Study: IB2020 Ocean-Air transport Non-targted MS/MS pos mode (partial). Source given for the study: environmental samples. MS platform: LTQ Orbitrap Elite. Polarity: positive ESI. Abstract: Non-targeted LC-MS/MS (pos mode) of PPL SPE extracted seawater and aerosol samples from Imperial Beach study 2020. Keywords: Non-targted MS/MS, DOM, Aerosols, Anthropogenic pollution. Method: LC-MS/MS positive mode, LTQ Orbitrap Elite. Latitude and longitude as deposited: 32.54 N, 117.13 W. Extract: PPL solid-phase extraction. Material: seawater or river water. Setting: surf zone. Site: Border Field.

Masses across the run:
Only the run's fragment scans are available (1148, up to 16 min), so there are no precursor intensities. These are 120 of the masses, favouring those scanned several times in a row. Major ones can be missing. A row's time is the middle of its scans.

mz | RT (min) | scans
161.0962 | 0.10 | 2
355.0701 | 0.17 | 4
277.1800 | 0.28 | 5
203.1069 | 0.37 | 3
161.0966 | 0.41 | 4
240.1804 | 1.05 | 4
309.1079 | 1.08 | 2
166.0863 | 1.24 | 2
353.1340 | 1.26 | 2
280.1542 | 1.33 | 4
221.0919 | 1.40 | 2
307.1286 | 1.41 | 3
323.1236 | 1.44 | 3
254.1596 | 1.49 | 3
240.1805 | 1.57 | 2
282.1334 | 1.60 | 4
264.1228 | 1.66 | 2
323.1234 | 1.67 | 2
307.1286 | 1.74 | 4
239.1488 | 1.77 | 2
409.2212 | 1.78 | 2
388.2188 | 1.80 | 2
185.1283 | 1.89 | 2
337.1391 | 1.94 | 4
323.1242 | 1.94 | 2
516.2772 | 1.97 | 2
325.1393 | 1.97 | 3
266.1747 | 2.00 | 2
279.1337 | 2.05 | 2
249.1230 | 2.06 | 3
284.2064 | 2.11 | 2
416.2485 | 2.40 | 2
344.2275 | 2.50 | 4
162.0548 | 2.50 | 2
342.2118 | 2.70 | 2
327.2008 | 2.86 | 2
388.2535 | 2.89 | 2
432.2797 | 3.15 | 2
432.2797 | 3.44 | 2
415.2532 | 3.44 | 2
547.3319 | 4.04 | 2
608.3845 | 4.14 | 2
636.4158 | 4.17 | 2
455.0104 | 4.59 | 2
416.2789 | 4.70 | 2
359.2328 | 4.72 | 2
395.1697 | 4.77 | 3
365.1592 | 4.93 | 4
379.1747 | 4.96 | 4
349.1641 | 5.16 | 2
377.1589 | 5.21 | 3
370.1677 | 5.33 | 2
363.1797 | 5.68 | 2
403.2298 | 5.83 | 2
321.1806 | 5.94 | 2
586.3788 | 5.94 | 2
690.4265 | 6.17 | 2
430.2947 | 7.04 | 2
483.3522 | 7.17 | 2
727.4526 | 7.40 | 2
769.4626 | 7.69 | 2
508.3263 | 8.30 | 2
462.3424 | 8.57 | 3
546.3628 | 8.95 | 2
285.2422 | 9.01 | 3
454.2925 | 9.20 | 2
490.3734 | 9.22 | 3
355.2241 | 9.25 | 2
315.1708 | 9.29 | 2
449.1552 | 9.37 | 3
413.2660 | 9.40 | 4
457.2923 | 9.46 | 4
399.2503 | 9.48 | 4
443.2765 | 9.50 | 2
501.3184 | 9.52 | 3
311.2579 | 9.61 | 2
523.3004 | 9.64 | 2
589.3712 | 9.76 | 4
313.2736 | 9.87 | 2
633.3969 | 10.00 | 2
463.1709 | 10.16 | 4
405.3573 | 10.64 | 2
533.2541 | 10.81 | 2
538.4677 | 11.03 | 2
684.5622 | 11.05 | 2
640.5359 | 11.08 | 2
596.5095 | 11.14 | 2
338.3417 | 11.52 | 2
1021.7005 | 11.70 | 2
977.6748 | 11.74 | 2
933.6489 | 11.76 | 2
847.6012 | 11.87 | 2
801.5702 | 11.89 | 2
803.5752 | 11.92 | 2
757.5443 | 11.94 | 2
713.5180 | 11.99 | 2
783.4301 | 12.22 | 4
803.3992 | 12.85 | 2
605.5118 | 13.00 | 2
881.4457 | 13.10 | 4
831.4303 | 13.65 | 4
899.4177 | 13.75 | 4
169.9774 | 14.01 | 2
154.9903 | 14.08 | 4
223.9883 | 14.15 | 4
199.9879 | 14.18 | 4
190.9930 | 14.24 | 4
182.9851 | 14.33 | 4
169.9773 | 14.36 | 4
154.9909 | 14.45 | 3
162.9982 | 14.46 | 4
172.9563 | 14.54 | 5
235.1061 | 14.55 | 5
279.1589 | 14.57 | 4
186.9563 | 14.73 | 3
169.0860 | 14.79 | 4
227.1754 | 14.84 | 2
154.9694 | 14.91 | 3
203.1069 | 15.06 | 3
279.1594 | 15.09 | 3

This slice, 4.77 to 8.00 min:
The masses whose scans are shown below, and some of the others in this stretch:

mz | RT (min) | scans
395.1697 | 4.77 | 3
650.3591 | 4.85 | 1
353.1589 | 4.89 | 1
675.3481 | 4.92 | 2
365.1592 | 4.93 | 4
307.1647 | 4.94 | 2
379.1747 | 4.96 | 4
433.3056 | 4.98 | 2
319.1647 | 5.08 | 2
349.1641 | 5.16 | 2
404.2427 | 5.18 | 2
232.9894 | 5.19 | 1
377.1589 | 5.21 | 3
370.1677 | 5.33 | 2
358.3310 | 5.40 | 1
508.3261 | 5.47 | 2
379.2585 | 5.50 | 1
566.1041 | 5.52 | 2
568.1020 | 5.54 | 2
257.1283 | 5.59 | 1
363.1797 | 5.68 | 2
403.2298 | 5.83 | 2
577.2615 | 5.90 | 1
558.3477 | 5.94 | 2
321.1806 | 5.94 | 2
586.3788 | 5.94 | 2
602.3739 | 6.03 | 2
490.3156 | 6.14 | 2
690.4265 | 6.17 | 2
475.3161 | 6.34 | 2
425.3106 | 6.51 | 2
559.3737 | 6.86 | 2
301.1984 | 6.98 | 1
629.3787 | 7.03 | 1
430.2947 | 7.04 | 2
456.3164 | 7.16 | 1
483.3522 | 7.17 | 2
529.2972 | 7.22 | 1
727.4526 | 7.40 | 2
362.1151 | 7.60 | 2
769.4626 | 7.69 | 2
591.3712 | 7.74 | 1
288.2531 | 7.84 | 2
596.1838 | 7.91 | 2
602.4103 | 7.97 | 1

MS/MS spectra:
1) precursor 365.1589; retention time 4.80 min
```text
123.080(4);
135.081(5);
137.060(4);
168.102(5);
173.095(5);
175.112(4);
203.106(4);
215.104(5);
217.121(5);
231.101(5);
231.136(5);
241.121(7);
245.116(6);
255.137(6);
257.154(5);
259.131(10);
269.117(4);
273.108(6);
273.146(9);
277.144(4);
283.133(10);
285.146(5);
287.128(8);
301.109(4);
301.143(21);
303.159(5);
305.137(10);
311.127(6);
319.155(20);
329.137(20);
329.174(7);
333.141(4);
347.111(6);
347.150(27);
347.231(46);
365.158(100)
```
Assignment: Likely formula C19H24O7 ([M+H]+, ion C19H25O7+).

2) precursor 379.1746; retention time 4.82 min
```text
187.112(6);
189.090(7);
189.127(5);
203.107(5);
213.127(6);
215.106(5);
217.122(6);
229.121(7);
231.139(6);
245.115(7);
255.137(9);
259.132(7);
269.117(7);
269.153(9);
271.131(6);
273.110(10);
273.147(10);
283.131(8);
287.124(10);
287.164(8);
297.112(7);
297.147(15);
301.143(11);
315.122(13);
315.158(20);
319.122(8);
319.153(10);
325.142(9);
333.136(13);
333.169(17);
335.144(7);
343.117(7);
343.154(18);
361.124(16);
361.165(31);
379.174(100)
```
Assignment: Likely formula C20H26O7 ([M+H]+, ion C20H27O7+). (p = 0.95).
Annotated peaks:
187.112 C13H15O+
189.090 C12H13O2+
189.127 C13H17O+
203.107 C13H15O2+
213.127 C15H17O+
215.106 C14H15O2+
217.122 C14H17O2+
229.121 C15H17O2+
255.137 C17H19O2+
259.132 C16H19O3+
269.117 C17H17O3+
269.153 C18H21O2+
271.131 C17H19O3+
273.147 C17H21O3+
283.131 C18H19O3+
297.147 C19H21O3+
301.143 C18H21O4+ (C2H6O3 lost)
315.122 C18H19O5+
315.158 C19H23O4+ (CH2O2 + H2O lost)
319.153 C18H23O5+ (C2H4O2 lost)
325.142 C20H21O4+ (3 H2O lost)
333.169 C19H25O5+ (CH2O2 lost)
343.154 C20H23O5+ (2 H2O lost)
379.174 precursor

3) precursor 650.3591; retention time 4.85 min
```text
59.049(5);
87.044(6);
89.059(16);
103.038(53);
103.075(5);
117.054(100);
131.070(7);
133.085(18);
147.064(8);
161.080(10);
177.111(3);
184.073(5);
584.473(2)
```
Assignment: [M+NH4]+ of C27H52O16, probably COC(=O)COCCOCCOCCOCCOCCOCCOCCOCCOCCOCCOCCOCC(=O)O. (p = 0.71). Likely class: Carboxylic acids and derivatives.
Ranked candidates for C27H52O16 [M+NH4]+:
COC(=O)COCCOCCOCCOCCOCCOCCOCCOCCOCCOCCOCCOCC(=O)O, p=0.71
none of these, p=0.29
Annotated peaks:
59.049 C3H7O+
87.044 C4H7O2+
89.059 C4H9O2+
103.038 C4H7O3+
103.075 C5H11O2+
117.054 C5H9O3+ from *CCOCC(=O)OC
131.070 C6H11O3+
133.085 C6H13O3+
147.064 C6H11O4+
161.080 C7H13O4+ from *CCOCCOCC(=O)OC

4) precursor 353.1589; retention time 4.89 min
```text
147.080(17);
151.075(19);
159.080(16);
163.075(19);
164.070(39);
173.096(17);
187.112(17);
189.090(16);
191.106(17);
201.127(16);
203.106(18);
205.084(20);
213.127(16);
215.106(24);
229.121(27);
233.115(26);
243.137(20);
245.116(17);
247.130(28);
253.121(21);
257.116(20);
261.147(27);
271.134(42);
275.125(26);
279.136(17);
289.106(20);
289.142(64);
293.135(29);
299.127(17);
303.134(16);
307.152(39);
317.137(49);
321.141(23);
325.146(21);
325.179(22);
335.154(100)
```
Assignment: Neutral losses: 2 H2O to 317.137, CH2O2 to 307.152, 3 H2O to 299.127, CH2O2 + H2O to 289.142.

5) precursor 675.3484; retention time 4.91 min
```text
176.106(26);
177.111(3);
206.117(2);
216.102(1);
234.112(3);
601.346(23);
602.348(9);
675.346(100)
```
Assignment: Neutral losses: C2H2O3 to 601.346. Tentative formulas, best first: C36H55N2O6S2+, score 0.14.

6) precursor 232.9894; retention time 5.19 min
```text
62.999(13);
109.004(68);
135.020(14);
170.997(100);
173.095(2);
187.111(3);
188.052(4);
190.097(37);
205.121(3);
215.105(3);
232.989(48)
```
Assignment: Tentative composition C6H12Cl2O3P+.

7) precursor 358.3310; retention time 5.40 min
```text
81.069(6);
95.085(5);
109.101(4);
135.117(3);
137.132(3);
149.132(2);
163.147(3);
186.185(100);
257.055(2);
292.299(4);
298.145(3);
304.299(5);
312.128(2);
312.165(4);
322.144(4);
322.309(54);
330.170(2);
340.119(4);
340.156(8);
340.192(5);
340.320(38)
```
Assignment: Likely formula C21H43NO3 ([M+H]+, ion C21H44NO3+). (p = 0.81).
Annotated peaks:
81.069 C6H9+
95.085 C7H11+
186.185 C11H24NO+
292.299 C20H38N+
304.299 C21H38N+ (3 H2O lost)
322.309 C21H40NO+ (2 H2O lost)
340.320 C21H42NO2+ (H2O lost)

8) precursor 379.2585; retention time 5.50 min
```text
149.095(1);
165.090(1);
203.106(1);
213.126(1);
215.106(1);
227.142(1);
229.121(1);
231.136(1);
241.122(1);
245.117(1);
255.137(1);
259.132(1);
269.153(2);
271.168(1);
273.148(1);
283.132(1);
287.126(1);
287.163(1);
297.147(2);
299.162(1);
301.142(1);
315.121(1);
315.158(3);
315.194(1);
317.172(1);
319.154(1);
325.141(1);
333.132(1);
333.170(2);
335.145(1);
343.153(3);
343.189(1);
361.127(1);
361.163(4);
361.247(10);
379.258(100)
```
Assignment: Neutral losses: H2O to 361.247. Fragments with one fitting formula: 149.095 C10H13O+.

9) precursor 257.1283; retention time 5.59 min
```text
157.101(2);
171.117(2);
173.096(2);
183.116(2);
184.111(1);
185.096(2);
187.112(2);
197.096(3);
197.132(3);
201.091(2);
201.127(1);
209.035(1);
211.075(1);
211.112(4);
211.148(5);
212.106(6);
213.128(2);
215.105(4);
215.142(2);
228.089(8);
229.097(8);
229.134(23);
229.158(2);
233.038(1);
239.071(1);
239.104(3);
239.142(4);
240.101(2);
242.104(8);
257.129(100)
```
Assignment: Composition C15H17N2O2+; not identified further.

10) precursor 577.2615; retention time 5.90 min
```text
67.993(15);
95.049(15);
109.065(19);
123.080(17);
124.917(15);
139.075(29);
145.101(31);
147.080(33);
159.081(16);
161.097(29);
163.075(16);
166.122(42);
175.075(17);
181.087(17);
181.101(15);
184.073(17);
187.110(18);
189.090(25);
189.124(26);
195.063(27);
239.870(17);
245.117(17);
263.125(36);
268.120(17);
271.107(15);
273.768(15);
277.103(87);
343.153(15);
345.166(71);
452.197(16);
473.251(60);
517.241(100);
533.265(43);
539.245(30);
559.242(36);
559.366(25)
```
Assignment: Fragments with one fitting formula: 166.122 C10H16NO+, 145.101 C11H13+, 139.075 C8H11O2+, 123.080 C8H11O+, 109.065 C7H9O+, 95.049 C6H7O+.

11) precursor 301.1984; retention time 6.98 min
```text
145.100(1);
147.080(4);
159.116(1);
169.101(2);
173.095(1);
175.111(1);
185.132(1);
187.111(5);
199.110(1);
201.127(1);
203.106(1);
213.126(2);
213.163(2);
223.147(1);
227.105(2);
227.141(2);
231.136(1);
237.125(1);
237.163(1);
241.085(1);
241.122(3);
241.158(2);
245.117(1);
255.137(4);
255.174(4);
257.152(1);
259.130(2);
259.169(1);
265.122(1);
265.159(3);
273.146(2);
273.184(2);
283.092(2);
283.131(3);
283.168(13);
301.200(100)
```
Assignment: Fragments with one fitting formula: 169.101 C13H13+, 145.100 C11H13+.

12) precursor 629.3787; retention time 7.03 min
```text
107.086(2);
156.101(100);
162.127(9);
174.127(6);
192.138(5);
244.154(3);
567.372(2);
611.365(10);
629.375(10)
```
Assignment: Neutral losses: H2O to 611.365. Fragments with one fitting formula: 174.127 C12H16N+, 162.127 C11H16N+, 156.101 C8H14NO2+.

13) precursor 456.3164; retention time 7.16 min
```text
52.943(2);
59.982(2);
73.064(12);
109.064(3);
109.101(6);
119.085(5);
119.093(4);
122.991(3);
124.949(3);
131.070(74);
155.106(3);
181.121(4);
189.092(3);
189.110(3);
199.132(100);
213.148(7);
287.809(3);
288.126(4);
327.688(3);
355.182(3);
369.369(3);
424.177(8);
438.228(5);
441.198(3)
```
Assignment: Likely formula C21H42O9 ([M+NH4]+, ion C21H46NO9+). This scan alone may not settle the call. (p = 0.85).
Annotated peaks:
73.064 C4H9O+
109.101 C8H13+
119.085 C9H11+
131.070 C6H11O3+
199.132 C11H19O3+
213.148 C12H21O3+

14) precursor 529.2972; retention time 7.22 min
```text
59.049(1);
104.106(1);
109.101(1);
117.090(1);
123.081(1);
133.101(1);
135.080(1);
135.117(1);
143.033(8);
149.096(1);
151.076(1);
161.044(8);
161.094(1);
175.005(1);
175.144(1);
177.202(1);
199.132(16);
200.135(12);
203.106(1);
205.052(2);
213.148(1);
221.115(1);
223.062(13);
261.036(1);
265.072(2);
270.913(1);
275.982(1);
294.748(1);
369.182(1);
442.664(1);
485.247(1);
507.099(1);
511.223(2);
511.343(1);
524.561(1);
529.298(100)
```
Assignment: Fragments with one fitting formula: 161.044 C6H9O5+, 143.033 C6H7O4+, 109.101 C8H13+.

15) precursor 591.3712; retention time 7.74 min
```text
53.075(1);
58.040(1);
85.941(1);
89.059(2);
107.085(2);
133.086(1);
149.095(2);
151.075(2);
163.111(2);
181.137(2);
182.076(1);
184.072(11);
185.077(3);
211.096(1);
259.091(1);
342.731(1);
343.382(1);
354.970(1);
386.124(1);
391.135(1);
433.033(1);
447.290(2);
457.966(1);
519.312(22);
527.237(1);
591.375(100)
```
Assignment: Fragments with one fitting formula: 163.111 C11H15O+, 149.095 C10H13O+, 133.086 C6H13O3+, 107.085 C8H11+, 89.059 C4H9O2+.

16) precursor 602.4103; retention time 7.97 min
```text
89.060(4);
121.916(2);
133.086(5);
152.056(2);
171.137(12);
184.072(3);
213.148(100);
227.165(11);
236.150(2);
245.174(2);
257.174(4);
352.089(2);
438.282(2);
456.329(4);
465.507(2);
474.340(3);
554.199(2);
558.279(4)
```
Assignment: Tentatively CCCCCCCC(=O)OCCOCCOCCOCCOCCOCCOCCOCCOCCOCCO or a related isomer (C28H56O12, [M+NH4]+). (p = 0.50).
Ranked candidates for C28H56O12 [M+NH4]+:
CCCCCCCC(=O)OCCOCCOCCOCCOCCOCCOCCOCCOCCOCCO, p=0.40
CCCCC(CC)C(=O)OCCOCCOCCOCCOCCOCCOCCOCCOCCOCCO, p=0.19
none of these, p=0.41
Annotated peaks:
89.060 C4H9O2+
133.086 C6H13O3+
171.137 C10H19O2+
213.148 C12H21O3+
456.329 C25H46NO6+

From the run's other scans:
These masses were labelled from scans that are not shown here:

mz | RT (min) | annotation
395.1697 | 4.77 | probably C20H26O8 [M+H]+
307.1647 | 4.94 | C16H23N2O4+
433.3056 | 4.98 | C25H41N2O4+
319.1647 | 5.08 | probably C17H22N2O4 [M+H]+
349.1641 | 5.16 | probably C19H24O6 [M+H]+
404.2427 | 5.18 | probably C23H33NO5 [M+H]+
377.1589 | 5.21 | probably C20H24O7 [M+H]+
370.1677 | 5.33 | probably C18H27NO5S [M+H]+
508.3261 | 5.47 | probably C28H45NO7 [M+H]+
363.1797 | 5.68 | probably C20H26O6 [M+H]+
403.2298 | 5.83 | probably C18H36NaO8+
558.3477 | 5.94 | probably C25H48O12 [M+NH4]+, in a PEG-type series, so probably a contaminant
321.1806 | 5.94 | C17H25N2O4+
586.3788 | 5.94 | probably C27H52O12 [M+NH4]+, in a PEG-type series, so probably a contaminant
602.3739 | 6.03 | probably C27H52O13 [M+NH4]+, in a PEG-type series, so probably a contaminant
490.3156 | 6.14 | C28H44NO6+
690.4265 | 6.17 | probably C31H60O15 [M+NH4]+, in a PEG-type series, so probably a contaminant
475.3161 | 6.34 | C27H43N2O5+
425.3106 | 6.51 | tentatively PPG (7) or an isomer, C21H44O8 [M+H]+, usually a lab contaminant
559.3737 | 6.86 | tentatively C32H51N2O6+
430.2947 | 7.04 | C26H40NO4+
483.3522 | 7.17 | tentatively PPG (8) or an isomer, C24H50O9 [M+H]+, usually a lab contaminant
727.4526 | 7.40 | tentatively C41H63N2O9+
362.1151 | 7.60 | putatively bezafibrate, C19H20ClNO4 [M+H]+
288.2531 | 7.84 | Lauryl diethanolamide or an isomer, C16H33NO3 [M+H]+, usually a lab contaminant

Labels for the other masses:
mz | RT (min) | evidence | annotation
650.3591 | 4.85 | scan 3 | likely COC(=O)COCCOCCOCCOCCOCCOCCOCCOCCOCCOCCOCCOCC(=O)O, C27H52O16 [M+NH4]+, usually a lab contaminant
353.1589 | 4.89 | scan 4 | not assigned
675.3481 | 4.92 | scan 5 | not assigned
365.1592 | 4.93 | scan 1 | probably C19H24O7 [M+H]+
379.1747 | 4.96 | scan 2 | probably C20H26O7 [M+H]+
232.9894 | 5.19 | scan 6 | tentatively C6H12Cl2O3P+
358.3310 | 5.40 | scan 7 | probably C21H43NO3 [M+H]+
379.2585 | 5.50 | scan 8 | not assigned
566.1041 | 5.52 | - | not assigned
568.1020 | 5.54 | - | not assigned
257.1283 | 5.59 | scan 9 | probably C15H17N2O2+
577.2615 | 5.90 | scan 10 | not assigned
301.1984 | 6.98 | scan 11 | not assigned
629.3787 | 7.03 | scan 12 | not assigned
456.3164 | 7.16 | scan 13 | probably C21H42O9 [M+NH4]+
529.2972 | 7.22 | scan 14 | not assigned
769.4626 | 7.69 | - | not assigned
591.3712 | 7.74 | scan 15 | not assigned
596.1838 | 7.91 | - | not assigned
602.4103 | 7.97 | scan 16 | tentatively CCCCCCCC(=O)OCCOCCOCCOCCOCCOCCOCCOCCOCCOCCO or an isomer, C28H56O12 [M+NH4]+, usually a lab contaminant